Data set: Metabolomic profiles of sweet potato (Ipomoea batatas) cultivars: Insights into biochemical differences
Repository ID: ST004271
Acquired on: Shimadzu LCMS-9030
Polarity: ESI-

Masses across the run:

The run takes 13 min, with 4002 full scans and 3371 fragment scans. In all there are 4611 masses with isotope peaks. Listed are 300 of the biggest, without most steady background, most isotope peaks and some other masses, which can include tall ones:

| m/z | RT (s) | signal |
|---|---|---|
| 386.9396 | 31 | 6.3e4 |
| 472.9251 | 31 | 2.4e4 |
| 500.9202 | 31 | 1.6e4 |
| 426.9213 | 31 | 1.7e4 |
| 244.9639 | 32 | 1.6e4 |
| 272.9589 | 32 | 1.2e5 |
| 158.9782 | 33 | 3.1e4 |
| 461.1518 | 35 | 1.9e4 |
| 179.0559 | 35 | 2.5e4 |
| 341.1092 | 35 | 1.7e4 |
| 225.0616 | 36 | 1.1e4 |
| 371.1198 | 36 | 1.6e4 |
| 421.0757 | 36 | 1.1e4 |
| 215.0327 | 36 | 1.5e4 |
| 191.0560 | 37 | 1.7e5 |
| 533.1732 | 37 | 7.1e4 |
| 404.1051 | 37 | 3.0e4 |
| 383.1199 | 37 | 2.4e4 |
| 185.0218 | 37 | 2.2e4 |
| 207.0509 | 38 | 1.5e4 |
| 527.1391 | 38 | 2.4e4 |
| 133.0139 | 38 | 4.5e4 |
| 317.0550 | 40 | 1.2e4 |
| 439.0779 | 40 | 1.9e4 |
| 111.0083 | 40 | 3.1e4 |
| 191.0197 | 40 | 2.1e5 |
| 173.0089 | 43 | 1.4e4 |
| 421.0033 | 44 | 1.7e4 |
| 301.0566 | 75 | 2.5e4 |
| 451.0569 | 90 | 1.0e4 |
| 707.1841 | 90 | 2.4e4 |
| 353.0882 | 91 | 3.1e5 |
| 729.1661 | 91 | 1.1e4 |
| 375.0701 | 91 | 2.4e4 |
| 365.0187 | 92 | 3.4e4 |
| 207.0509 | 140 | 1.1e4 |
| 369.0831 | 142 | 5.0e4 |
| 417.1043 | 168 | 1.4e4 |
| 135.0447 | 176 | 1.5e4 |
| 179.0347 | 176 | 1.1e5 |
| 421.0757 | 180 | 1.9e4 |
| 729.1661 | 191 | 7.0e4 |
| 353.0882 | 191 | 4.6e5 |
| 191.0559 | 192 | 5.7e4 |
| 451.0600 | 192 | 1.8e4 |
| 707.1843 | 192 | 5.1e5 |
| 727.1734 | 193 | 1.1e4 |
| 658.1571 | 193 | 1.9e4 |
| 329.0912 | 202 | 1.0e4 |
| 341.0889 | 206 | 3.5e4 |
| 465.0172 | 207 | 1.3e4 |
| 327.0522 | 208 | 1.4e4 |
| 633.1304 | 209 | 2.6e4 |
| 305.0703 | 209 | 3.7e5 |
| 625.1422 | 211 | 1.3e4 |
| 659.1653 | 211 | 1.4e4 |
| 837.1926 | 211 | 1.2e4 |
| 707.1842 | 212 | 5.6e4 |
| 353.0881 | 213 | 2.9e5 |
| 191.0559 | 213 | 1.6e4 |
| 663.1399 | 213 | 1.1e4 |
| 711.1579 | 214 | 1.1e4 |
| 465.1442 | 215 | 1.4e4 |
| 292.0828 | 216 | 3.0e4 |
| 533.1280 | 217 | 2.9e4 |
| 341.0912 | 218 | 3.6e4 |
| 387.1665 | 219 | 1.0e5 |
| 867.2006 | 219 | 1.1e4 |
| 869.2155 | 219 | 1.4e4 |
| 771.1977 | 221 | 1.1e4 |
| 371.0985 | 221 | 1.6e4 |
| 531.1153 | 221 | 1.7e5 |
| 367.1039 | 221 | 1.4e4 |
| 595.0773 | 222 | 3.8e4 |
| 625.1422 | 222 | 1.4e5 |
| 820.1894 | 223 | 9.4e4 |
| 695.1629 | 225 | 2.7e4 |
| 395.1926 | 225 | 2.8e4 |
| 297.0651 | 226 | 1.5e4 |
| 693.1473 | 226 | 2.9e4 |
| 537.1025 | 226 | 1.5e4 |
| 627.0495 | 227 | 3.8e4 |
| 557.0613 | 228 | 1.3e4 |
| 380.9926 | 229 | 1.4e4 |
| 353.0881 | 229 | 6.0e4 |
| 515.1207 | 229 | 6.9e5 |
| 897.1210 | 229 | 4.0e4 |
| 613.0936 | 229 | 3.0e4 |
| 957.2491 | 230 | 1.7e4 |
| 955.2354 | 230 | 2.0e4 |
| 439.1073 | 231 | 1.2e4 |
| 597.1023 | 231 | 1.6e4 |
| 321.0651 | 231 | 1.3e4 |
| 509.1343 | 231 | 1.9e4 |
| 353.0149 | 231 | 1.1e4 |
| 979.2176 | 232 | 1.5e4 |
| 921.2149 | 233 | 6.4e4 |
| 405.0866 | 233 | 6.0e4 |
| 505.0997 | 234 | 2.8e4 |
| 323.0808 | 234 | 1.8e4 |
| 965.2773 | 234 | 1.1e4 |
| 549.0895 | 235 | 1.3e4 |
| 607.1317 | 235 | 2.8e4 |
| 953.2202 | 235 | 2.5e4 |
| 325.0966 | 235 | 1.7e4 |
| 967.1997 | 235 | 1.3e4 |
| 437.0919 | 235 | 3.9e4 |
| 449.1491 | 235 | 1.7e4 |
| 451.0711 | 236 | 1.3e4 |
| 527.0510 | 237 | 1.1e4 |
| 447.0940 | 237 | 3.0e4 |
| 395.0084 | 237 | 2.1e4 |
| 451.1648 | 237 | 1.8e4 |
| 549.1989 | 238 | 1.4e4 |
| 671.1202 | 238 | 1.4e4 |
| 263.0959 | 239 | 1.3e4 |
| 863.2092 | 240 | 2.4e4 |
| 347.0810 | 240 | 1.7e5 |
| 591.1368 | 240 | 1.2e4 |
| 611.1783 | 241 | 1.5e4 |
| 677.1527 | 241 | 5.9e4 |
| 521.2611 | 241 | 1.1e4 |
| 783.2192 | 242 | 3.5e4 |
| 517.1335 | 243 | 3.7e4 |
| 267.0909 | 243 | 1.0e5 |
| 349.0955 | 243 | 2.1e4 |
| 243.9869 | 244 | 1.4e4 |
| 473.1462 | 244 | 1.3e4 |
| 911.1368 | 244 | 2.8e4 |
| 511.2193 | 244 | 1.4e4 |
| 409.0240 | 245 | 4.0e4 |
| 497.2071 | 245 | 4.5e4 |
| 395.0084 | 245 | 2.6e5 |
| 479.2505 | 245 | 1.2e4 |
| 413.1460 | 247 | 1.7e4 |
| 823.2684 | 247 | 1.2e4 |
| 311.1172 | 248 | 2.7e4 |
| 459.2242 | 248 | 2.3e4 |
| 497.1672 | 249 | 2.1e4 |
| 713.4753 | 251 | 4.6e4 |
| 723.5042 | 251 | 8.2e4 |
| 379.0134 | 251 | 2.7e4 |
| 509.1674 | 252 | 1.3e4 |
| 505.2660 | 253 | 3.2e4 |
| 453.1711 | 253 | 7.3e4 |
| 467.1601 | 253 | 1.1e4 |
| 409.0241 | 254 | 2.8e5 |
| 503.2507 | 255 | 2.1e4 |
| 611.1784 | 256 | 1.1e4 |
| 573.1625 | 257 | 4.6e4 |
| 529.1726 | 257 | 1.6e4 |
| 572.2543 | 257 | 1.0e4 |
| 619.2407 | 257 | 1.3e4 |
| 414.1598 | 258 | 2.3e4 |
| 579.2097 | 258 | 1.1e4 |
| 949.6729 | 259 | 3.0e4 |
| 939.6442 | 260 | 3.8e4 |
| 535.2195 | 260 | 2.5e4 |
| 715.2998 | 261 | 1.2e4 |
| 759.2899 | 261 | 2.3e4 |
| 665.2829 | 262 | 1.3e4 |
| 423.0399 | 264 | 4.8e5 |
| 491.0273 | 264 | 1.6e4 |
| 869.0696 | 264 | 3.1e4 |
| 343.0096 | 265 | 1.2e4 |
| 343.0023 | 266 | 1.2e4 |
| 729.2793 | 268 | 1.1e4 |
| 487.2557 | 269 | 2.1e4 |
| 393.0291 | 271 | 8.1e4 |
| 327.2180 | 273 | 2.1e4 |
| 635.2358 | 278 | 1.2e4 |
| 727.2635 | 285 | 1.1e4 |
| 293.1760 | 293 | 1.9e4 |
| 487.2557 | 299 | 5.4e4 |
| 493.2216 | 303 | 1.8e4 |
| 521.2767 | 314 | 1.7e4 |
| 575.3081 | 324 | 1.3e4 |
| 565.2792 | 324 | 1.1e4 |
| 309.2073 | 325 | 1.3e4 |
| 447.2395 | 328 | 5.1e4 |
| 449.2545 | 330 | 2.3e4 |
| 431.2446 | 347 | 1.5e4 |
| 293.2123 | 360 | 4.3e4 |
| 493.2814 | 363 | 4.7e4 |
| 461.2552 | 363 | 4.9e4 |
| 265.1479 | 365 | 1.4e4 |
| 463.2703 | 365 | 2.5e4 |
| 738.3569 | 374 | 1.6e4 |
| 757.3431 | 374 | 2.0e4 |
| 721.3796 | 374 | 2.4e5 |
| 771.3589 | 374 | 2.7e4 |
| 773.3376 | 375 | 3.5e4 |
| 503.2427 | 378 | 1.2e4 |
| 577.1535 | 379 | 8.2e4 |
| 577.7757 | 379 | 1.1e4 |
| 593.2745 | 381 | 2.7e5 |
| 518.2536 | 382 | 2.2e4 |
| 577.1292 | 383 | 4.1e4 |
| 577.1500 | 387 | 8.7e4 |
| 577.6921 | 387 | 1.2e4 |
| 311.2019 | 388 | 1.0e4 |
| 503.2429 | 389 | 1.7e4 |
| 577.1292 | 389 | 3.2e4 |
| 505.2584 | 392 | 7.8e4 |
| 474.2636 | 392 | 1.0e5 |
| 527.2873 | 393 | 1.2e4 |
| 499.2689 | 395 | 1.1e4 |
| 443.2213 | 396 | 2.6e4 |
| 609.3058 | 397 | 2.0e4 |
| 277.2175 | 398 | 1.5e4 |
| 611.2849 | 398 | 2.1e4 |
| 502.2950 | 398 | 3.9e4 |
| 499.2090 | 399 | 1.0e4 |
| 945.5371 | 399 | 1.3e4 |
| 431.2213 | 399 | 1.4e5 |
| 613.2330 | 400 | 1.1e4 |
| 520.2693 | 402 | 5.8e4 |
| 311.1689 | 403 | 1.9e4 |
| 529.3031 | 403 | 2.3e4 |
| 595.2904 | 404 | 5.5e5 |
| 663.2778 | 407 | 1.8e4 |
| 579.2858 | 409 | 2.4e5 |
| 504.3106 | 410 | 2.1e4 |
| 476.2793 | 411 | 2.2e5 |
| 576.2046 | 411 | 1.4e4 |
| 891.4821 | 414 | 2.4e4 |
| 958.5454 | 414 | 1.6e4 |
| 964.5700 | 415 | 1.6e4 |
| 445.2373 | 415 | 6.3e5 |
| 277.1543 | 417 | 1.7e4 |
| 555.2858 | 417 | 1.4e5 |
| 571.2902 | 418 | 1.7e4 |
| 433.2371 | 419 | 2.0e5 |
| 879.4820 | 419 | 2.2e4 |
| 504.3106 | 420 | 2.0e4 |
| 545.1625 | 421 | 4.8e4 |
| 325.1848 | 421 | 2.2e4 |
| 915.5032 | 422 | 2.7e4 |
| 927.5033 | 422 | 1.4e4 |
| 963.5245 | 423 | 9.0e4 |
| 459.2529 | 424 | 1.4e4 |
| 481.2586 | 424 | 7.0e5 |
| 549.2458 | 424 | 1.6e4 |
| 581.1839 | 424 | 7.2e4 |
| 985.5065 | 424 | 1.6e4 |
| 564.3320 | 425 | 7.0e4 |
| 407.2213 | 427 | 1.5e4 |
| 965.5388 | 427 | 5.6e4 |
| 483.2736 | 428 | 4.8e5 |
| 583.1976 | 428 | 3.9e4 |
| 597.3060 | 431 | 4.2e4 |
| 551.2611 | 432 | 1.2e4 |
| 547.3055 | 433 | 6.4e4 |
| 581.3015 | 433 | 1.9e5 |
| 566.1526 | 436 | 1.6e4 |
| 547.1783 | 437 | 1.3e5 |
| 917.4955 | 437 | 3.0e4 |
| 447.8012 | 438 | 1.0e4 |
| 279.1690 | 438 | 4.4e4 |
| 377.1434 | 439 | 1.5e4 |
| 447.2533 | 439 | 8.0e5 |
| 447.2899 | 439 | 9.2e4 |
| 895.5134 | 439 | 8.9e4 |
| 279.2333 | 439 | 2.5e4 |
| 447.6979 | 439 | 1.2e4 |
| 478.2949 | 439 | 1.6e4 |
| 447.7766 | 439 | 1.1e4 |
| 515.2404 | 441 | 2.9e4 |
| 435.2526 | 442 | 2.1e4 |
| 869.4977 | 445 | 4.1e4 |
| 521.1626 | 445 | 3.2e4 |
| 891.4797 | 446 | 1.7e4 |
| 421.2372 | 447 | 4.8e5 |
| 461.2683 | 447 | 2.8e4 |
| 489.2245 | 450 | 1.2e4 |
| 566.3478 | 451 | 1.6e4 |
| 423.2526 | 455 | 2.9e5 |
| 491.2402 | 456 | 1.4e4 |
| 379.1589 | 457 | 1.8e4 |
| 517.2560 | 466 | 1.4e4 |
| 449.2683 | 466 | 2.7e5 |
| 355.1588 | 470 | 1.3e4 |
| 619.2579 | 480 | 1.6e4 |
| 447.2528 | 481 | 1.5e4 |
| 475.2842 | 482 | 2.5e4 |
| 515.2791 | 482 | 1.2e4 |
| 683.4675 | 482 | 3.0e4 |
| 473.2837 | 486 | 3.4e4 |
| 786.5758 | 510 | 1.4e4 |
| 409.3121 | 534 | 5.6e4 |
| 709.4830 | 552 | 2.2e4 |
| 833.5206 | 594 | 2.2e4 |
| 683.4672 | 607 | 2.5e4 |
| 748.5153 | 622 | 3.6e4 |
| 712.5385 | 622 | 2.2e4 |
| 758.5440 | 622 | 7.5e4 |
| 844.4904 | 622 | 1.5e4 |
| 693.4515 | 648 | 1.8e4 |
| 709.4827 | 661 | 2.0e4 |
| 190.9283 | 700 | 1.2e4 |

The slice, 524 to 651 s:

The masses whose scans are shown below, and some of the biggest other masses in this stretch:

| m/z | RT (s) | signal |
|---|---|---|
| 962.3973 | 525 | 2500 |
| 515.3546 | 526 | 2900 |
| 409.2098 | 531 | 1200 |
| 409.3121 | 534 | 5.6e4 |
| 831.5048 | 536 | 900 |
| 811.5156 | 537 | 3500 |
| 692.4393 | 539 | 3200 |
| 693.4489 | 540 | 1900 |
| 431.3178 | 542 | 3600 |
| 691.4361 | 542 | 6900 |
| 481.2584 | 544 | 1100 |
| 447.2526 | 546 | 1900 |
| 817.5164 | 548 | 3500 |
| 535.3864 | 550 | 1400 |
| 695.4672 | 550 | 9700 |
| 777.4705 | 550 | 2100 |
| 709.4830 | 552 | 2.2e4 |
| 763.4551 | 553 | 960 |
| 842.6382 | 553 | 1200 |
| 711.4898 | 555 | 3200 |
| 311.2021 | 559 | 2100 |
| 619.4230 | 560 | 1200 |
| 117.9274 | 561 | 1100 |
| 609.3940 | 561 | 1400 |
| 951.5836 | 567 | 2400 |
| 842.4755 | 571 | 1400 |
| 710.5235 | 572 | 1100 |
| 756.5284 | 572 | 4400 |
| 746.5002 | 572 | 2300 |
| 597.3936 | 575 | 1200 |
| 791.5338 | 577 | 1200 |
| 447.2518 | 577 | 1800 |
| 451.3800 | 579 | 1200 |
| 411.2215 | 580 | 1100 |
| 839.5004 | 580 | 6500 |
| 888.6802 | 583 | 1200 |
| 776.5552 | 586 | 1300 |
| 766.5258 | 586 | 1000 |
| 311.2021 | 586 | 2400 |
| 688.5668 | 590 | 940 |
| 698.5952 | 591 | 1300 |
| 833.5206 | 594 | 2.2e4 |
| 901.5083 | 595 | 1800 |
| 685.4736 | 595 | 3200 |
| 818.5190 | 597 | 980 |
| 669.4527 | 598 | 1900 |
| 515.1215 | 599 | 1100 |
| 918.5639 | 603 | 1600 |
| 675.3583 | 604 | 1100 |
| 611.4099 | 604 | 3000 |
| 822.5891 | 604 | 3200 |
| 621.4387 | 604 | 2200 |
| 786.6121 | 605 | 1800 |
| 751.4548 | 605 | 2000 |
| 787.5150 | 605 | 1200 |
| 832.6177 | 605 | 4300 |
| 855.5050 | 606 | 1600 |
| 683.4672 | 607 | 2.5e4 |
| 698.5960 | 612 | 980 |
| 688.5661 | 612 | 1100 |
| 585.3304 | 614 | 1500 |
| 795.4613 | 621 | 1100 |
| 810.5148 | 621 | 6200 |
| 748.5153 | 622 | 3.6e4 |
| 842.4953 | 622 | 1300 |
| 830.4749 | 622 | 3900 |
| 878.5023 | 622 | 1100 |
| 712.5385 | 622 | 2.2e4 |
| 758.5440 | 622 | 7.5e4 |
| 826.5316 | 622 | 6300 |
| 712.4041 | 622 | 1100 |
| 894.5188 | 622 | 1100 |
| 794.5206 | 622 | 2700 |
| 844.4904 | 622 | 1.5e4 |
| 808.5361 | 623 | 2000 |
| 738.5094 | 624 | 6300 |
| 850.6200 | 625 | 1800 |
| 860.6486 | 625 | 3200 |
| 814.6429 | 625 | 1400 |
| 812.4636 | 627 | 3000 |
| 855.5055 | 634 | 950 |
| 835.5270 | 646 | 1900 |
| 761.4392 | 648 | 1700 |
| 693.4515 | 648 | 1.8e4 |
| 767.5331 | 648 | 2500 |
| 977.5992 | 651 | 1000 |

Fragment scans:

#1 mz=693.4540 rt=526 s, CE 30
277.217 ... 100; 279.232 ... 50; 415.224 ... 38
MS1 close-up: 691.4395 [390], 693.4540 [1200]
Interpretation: Likely formula C39H67O8P ([M-H]-, ion C39H66O8P-). (p = 0.75). Likely class: Glycerophospholipids.
Peak assignments: 277.217 C18H29O2- | 279.232 C18H31O2- | 415.224 C21H36O6P-

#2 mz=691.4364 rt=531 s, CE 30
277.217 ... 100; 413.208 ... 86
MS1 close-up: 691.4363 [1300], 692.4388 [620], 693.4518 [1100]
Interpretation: Composition C39H64O8P-; not identified further. (p = 0.94).
Peak assignments: 277.217 C18H29O2- | 413.208 C21H34O6P-

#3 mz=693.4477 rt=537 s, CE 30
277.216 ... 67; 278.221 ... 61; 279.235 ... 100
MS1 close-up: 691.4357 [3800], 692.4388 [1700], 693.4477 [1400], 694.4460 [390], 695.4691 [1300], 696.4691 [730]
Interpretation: Composition C37H67NaO8P-; not identified further. (p = 0.98) Likely class: Glycerophospholipids. Another ion of the same compound would help confirm this.

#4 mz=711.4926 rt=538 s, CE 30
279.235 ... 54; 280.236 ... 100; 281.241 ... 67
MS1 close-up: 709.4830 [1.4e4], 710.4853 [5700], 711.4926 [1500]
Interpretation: Ion formula probably C40H70O8P-. The selected precursor is its M+2 isotope peak.

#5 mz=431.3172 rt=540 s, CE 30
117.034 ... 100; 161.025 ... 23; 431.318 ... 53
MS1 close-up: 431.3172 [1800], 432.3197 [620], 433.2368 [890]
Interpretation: Likely formula C27H44O4 ([M-H]-, ion C27H43O4-). (p = 0.99).
Peak assignments: 117.034 C8H5O- | 161.025 C9H5O3- | 431.318 C27H43O4- precursor

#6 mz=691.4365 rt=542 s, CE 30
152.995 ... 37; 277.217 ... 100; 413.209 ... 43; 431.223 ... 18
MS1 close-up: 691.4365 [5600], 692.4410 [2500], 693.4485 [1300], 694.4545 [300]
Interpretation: Composition C39H64O8P-; not identified further. (p = 1.00). Likely class: Glycerophospholipids.
Peak assignments: 152.995 C3H6O5P- | 277.217 C18H29O2- | 413.209 C21H34O6P-

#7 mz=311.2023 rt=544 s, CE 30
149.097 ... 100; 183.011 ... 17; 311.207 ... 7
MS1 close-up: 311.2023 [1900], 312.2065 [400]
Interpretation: Likely formula C21H28O2 ([M-H]-, ion C21H27O2-). (p = 0.78). Likely class: Benzene and substituted derivatives.
Chance of each structure for C21H28O2 [M-H]-: 0.10 2-[(3,5-diethyl-2-hydroxyphenyl)methyl]-4,6-diethylphenol, CCc1cc(CC)c(O)c(Cc2cc(CC)cc(CC)c2O)c1 | 0.07 Cc1cc(Cc2cc(C)c(C(C)C)cc2O)c(O)cc1C(C)C | 0.06 2-tert-butyl-6-[(3-tert-butyl-2-hydroxyphenyl)methyl]phenol, CC(C)(C)c1cccc(Cc2cccc(C(C)(C)C)c2O)c1O | 0.06 4-tert-butyl-2-[(5-tert-butyl-2-hydroxyphenyl)methyl]phenol, CC(C)(C)c1ccc(O)c(Cc2cc(C(C)(C)C)ccc2O)c1 | 0.71 other
Peak assignments: 149.097 C10H13O- (loss of C11H14O)

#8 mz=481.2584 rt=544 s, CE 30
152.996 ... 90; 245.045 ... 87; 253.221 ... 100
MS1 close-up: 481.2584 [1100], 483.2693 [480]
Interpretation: Composition C22H42O9P-; not identified further.

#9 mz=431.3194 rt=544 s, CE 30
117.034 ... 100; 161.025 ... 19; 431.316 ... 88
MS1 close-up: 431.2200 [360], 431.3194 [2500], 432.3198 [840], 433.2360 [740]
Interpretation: Likely formula C27H44O4 ([M-H]-, ion C27H43O4-). (p = 0.99).
Peak assignments: 117.034 C8H5O- | 161.025 C9H5O3- | 431.316 C27H43O4- precursor

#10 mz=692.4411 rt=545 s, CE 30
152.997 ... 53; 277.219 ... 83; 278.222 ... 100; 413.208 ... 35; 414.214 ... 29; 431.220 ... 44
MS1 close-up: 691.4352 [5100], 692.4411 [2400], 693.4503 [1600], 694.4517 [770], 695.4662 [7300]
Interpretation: Ion formula probably C39H64O8P-. The selected precursor is its M+1 isotope peak.

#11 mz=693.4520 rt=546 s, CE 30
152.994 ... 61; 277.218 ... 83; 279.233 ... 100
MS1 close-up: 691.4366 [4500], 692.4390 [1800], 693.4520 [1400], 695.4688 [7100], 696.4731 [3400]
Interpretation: Likely formula C39H67O8P ([M-H]-, ion C39H66O8P-). (p = 0.99). Likely class: Glycerophospholipids.
Peak assignments: 277.218 C18H29O2- | 279.233 C18H31O2-

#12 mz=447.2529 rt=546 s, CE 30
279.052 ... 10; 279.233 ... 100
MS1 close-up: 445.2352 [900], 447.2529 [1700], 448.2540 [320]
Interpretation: [M-H]- of C22H41O7P; a weak lead is CCCCCC=CCC=CCCCCCCCC(=O)OCC(O)COP(=O)(O)OC or something close to it. (p = 0.51). Likely class: Glycerophospholipids. This scan alone may not settle the call.
Peak assignments: 279.233 C18H31O2- (loss of C4H9O5P)

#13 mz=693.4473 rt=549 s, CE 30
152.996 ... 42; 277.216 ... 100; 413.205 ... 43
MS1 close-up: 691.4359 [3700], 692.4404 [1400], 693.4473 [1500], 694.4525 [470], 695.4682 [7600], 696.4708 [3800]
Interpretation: Likely the lipid PA 36:5 (C39H67O8P, [M-H]-). This scan alone may not settle the call. (p = 0.75).
Peak assignments: 152.996 C3H6O5P- | 277.216 C18H29O2-

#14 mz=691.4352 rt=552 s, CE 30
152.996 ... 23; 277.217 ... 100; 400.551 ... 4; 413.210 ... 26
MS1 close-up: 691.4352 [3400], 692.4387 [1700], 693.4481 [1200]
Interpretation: Composition C39H64O8P-; not identified further. (p = 1.00). Likely class: Glycerophospholipids.
Peak assignments: 152.996 C3H6O5P- | 277.217 C18H29O2- | 413.210 C21H34O6P-

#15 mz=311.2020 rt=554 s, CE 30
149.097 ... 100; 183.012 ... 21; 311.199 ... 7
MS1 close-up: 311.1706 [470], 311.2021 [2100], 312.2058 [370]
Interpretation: Likely formula C21H28O2 ([M-H]-, ion C21H27O2-). (p = 0.78).
Chance of each structure for C21H28O2 [M-H]-: 0.10 2-[(3,5-diethyl-2-hydroxyphenyl)methyl]-4,6-diethylphenol, CCc1cc(CC)c(O)c(Cc2cc(CC)cc(CC)c2O)c1 | 0.07 Cc1cc(Cc2cc(C)c(C(C)C)cc2O)c(O)cc1C(C)C | 0.06 2-tert-butyl-6-[(3-tert-butyl-2-hydroxyphenyl)methyl]phenol, CC(C)(C)c1cccc(Cc2cccc(C(C)(C)C)c2O)c1O | 0.06 4-tert-butyl-2-[(5-tert-butyl-2-hydroxyphenyl)methyl]phenol, CC(C)(C)c1ccc(O)c(Cc2cc(C(C)(C)C)ccc2O)c1 | 0.71 other
Peak assignments: 149.097 C10H13O- (loss of C11H14O) | 311.199 C21H27O2- precursor

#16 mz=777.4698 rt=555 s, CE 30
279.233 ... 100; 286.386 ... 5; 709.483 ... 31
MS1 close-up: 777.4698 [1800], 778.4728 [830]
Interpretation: A weak lead: PA 37:4, C40H71O8P, [M-H+HCOONa]-. Another ion of the same compound would help confirm this. (p = 0.59).
Peak assignments: 279.233 C18H31O2-

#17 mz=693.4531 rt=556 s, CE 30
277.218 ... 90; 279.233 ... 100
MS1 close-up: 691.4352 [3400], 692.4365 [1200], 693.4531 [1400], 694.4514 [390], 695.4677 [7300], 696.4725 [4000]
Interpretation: Likely formula C39H67O8P ([M-H]-, ion C39H66O8P-). (p = 0.96). Likely class: Glycerophospholipids.
Peak assignments: 277.218 C18H29O2- | 279.233 C18H31O2-

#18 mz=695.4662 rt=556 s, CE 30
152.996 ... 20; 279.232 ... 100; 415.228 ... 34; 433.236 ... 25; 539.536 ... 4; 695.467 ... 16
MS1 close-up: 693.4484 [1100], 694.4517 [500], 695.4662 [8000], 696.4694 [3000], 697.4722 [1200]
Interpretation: Level 3: PA 18:2_18:2 | C39H69O8P | [M-H]-.
Peak assignments: 152.996 C3H6O5P- | 279.232 C18H31O2- | 433.236 C21H38O7P- | 695.467 C39H68O8P- precursor

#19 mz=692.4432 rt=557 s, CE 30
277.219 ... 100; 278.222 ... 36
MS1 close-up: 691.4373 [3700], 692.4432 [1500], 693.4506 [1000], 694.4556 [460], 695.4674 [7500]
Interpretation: Ion formula probably C39H64O8P-. The selected precursor is its M+1 isotope peak.

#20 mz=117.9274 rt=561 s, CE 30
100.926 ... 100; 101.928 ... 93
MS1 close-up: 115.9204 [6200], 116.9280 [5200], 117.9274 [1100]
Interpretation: Likely inorganic or metal-containing ion. (p = 0.80)

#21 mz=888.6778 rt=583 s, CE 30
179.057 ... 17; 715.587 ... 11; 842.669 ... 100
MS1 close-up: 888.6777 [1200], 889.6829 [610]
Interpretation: Likely the lipid HexCer 42:1;O4 (C48H93NO10, [M+HCOO]-). (p = 0.81).
Peak assignments: 842.669 C48H92NO10- (loss of CH2O2)

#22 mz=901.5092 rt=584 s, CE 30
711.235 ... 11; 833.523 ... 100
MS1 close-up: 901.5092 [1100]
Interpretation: Ion formula probably C44H79NaO15P-. Another ion of the same compound would help confirm this.

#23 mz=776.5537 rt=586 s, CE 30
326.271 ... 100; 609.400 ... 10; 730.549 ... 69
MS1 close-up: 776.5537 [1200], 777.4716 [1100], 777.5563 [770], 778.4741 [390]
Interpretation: Composition C41H78NO12-; not identified further. (p = 0.91).
Peak assignments: 326.271 C19H36NO3- | 730.549 C40H76NO10- (loss of CH2O2)

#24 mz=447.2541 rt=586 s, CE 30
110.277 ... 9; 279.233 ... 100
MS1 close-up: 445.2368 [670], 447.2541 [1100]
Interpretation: [M-H]- of C22H41O7P; a weak lead is CCCCCC=CCC=CCCCCCCCC(=O)OCC(O)COP(=O)(O)OC or something close to it. (p = 0.51). Likely class: Glycerophospholipids. This scan alone may not settle the call.
Peak assignments: 279.233 C18H31O2- (loss of C4H9O5P)

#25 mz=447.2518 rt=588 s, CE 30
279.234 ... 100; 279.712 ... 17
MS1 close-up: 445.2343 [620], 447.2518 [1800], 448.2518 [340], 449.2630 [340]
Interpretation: [M-H]- of C22H41O7P; a weak lead is CCCCCC=CCC=CCCCCCCCC(=O)OCC(O)COP(=O)(O)OC or something close to it. This scan alone may not settle the call. (p = 0.51).
Peak assignments: 279.234 C18H31O2- (loss of C4H9O5P)

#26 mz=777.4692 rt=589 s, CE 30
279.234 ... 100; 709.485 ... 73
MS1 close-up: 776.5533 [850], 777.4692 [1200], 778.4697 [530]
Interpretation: This mass peaks at the same time as that of scan 18, and together they fit one molecule, C39H69O8P, as [M-H]- there and [M-H+CH3COONa]- here. The ion is then C41H71NaO10P-.
Peak assignments: 279.234 C18H31O2-

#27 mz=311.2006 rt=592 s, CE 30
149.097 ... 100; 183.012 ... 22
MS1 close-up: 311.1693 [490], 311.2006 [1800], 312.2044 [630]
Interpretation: Likely formula C21H28O2 ([M-H]-, ion C21H27O2-). (p = 0.78).
Chance of each structure for C21H28O2 [M-H]-: 0.10 2-[(3,5-diethyl-2-hydroxyphenyl)methyl]-4,6-diethylphenol, CCc1cc(CC)c(O)c(Cc2cc(CC)cc(CC)c2O)c1 | 0.07 Cc1cc(Cc2cc(C)c(C(C)C)cc2O)c(O)cc1C(C)C | 0.06 2-tert-butyl-6-[(3-tert-butyl-2-hydroxyphenyl)methyl]phenol, CC(C)(C)c1cccc(Cc2cccc(C(C)(C)C)c2O)c1O | 0.06 4-tert-butyl-2-[(5-tert-butyl-2-hydroxyphenyl)methyl]phenol, CC(C)(C)c1ccc(O)c(Cc2cc(C(C)(C)C)ccc2O)c1 | 0.71 other
Peak assignments: 149.097 C10H13O- (loss of C11H14O)

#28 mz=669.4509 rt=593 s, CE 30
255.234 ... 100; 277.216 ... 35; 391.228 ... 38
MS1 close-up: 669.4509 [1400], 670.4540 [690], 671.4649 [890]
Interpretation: Composition C37H66O8P-; not identified further. (p = 1.00). Likely class: Glycerophospholipids.
Peak assignments: 255.234 C16H31O2- | 277.216 C18H29O2-

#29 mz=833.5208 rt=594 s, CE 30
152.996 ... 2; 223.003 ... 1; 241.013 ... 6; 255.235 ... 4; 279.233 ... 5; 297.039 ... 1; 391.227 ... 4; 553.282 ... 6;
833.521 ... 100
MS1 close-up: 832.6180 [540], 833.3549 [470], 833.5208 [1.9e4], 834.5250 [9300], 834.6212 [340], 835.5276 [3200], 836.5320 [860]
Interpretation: PI 16:0_18:2, C43H79O13P, [M-H]-; phosphatidylinositol by its class-specific fragments. Chain lengths come from the fragments; sn-positions and double-bond positions are open.
Peak assignments: 152.996 C3H6O5P- | 279.233 C18H31O2- | 833.521 C43H78O13P- precursor

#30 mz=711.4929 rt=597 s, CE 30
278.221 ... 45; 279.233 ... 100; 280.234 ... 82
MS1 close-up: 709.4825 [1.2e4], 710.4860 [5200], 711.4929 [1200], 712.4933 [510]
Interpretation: Ion formula probably C40H70O8P-. The selected precursor is its M+2 isotope peak.

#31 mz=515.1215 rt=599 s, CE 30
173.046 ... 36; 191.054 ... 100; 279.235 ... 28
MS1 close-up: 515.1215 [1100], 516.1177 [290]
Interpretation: Composition C25H23O12-; not identified further. This scan alone may not settle the call. Some main peaks are unassigned, so the spectrum may be mixed.

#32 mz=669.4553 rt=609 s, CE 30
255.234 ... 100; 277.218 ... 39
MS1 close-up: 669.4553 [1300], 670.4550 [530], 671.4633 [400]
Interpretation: Likely formula C37H67O8P ([M-H]-, ion C37H66O8P-). This scan alone may not settle the call. (p = 0.77).
Peak assignments: 255.234 C16H31O2- | 277.218 C18H29O2-

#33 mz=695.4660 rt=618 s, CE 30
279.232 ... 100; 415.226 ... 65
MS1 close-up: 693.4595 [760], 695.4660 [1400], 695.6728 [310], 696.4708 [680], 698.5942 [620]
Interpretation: Composition C39H68O8P-; not identified further. (p = 0.99). Likely class: Glycerophospholipids.
Peak assignments: 279.232 C18H31O2- | 415.226 C21H36O6P-

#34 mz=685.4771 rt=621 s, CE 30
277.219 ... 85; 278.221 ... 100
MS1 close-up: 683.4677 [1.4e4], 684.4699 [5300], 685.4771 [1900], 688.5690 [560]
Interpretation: Ion formula probably C38H68O8P-. The selected precursor is its M+2 isotope peak.

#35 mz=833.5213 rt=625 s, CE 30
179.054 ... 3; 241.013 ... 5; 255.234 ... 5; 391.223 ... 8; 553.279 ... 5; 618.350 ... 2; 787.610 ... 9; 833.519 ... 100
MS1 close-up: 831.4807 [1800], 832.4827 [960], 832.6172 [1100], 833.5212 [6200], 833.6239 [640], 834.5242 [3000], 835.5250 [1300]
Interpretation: Composition C43H78O13P-; not identified further.

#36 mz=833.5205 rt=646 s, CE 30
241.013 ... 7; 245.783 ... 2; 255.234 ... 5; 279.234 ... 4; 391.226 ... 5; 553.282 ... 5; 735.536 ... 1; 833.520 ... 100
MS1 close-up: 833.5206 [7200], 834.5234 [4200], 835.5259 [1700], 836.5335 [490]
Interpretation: Level 3: PI 16:0_18:2 | C43H79O13P | [M-H]-. Double-bond positions are not determined.
Peak assignments: 255.234 C16H31O2- | 279.234 C18H31O2- | 833.520 C43H78O13P- precursor

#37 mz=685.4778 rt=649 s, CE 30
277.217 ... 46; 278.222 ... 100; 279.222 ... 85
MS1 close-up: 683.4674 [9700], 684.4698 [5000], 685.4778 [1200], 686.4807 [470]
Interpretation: Ion formula probably C38H68O8P-. The selected precursor is its M+2 isotope peak.

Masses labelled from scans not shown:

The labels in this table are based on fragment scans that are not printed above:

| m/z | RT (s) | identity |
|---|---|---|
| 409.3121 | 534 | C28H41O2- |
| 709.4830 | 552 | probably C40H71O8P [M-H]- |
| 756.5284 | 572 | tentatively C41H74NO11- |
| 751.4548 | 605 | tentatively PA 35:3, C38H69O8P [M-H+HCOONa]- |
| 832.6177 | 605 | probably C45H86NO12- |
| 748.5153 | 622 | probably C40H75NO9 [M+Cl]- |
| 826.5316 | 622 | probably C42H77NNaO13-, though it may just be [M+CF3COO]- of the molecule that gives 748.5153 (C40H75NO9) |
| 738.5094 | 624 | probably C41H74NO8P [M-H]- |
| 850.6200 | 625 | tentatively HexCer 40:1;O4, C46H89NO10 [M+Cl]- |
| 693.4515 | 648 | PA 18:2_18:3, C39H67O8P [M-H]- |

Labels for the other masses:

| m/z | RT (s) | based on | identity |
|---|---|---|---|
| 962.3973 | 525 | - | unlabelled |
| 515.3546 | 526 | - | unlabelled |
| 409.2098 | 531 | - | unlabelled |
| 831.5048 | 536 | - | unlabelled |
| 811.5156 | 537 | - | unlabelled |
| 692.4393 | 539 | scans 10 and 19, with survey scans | probably an isotope peak of 691.4361 |
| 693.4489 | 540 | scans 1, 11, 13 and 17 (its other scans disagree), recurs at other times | likely PA 36:5, C39H67O8P [M-H]- (perhaps background, or a peak's tail) |
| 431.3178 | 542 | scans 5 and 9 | probably C27H44O4 [M-H]- |
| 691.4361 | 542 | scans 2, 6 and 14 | C39H64O8P- |
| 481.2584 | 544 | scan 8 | probably C22H42O9P- |
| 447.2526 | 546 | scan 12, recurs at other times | tentatively CCCCCC=CCC=CCCCCCCCC(=O)OCC(O)COP(=O)(O)OC or an isomer, C22H41O7P [M-H]- (perhaps background, or a peak's tail) |
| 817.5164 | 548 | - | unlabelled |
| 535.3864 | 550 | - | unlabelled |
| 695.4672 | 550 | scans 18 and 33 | PA 18:2_18:2, C39H69O8P [M-H]- |
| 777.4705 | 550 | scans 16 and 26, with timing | tentatively PA 37:4, C40H71O8P [M-H+HCOONa]-, though it may just be [M-H+CH3COONa]- of the molecule that gives 695.4672 (PA 18:2_18:2) |
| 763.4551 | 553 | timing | probably [M-H+HCOONa]- of the molecule that gives 695.4672 (PA 18:2_18:2) |
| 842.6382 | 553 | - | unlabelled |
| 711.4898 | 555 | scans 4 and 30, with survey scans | probably an isotope peak of 709.4830 |
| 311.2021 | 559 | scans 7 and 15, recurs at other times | probably C21H28O2 [M-H]- (perhaps background, or a peak's tail) |
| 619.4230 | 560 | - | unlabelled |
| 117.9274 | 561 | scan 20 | probably an inorganic or metal-containing ion |
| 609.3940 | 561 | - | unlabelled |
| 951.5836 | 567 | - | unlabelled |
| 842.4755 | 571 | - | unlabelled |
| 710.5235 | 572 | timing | probably [M-H]- of the molecule that gives 756.5284 (tentatively C40H73NO9) |
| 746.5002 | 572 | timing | probably [M+Cl]- of the molecule that gives 756.5284 (tentatively C40H73NO9) |
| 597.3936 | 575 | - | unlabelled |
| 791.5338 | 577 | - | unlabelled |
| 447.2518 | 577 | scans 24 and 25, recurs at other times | tentatively CCCCCC=CCC=CCCCCCCCC(=O)OCC(O)COP(=O)(O)OC or an isomer, C22H41O7P [M-H]- (perhaps background, or a peak's tail) |
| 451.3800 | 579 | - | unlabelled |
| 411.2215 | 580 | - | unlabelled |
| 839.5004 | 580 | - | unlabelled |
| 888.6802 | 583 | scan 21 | likely HexCer 42:1;O4, C48H93NO10 [M+HCOO]- |
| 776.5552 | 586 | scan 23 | C41H78NO12- |
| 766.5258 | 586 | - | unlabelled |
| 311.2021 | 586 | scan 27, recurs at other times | probably C21H28O2 [M-H]- (perhaps background, or a peak's tail) |
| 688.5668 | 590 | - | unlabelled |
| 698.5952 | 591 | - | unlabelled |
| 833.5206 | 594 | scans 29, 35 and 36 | PI 16:0_18:2, C43H79O13P [M-H]- |
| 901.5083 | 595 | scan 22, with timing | probably [M-H+HCOONa]- of the molecule that gives 833.5206 (PI 16:0_18:2) |
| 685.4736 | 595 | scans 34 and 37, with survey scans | probably an isotope peak of 683.4672 |
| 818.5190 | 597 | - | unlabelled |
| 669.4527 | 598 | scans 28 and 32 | probably C37H67O8P [M-H]- |
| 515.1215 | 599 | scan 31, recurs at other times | probably C25H23O12- (the spectrum may be mixed) (perhaps background, or a peak's tail) |
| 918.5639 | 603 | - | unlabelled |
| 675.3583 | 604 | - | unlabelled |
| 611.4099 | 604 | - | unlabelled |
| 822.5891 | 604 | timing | probably [M+Cl]- of the molecule that gives 832.6177 (C44H85NO10) |
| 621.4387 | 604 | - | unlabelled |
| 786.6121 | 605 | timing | probably [M-H]- of the molecule that gives 832.6177 (C44H85NO10) |
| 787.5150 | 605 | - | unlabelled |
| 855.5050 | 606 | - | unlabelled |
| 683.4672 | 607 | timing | probably [M-H]- of the molecule that gives 751.4548 (tentatively PA 35:3) |
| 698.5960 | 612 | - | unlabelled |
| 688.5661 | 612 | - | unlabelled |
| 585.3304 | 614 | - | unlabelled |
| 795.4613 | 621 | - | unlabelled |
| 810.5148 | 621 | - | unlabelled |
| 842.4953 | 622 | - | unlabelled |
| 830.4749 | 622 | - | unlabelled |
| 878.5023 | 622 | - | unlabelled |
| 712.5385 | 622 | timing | probably [M-H]- of the molecule that gives 748.5153 (C40H75NO9) |
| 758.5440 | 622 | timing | probably [M+HCOO]- of the molecule that gives 748.5153 (C40H75NO9) |
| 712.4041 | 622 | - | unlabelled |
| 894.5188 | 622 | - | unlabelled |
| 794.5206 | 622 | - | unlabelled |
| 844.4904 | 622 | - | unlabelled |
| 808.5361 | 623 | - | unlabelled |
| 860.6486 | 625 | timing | probably [M+HCOO]- of the molecule that gives 850.6200 (tentatively HexCer 40:1;O4) |
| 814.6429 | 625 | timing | probably [M-H]- of the molecule that gives 850.6200 (tentatively HexCer 40:1;O4) |
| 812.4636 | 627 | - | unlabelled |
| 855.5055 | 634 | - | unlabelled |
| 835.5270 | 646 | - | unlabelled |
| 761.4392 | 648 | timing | probably [M-H+HCOONa]- of the molecule that gives 693.4515 (PA 18:2_18:3) |
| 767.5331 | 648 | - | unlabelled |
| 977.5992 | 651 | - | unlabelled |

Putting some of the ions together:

- At 550 s, 2 masses probably come from one molecule, PA 18:2_18:2 (C39H69O8P): 695.4672 [M-H]- and 763.4551 [M-H+HCOONa]-.
- At 572 s, 3 masses probably come from one molecule, C40H73NO9: 756.5284 [M+HCOO]-, 710.5235 [M-H]- and 746.5002 [M+Cl]-.
- At 594 s, 2 masses probably come from one molecule, PI 16:0_18:2 (C43H79O13P): 833.5206 [M-H]- and 901.5083 [M-H+HCOONa]-.
- At 605 s, 2 masses probably come from one molecule, tentatively PA 35:3 (C38H69O8P): 751.4548 [M-H+HCOONa]- and 683.4672 [M-H]-.
- At 605 s, 3 masses probably come from one molecule, C44H85NO10: 832.6177 [M+HCOO]-, 786.6121 [M-H]- and 822.5891 [M+Cl]-.
- At 622 s, 3 masses probably come from one molecule, C40H75NO9: 748.5153 [M+Cl]-, 712.5385 [M-H]- and 758.5440 [M+HCOO]-.
- At 625 s, 3 masses probably come from one molecule, tentatively HexCer 40:1;O4 (C46H89NO10): 850.6200 [M+Cl]-, 814.6429 [M-H]- and 860.6486 [M+HCOO]-.
- At 648 s, 2 masses probably come from one molecule, PA 18:2_18:3 (C39H67O8P): 693.4515 [M-H]- and 761.4392 [M-H+HCOONa]-.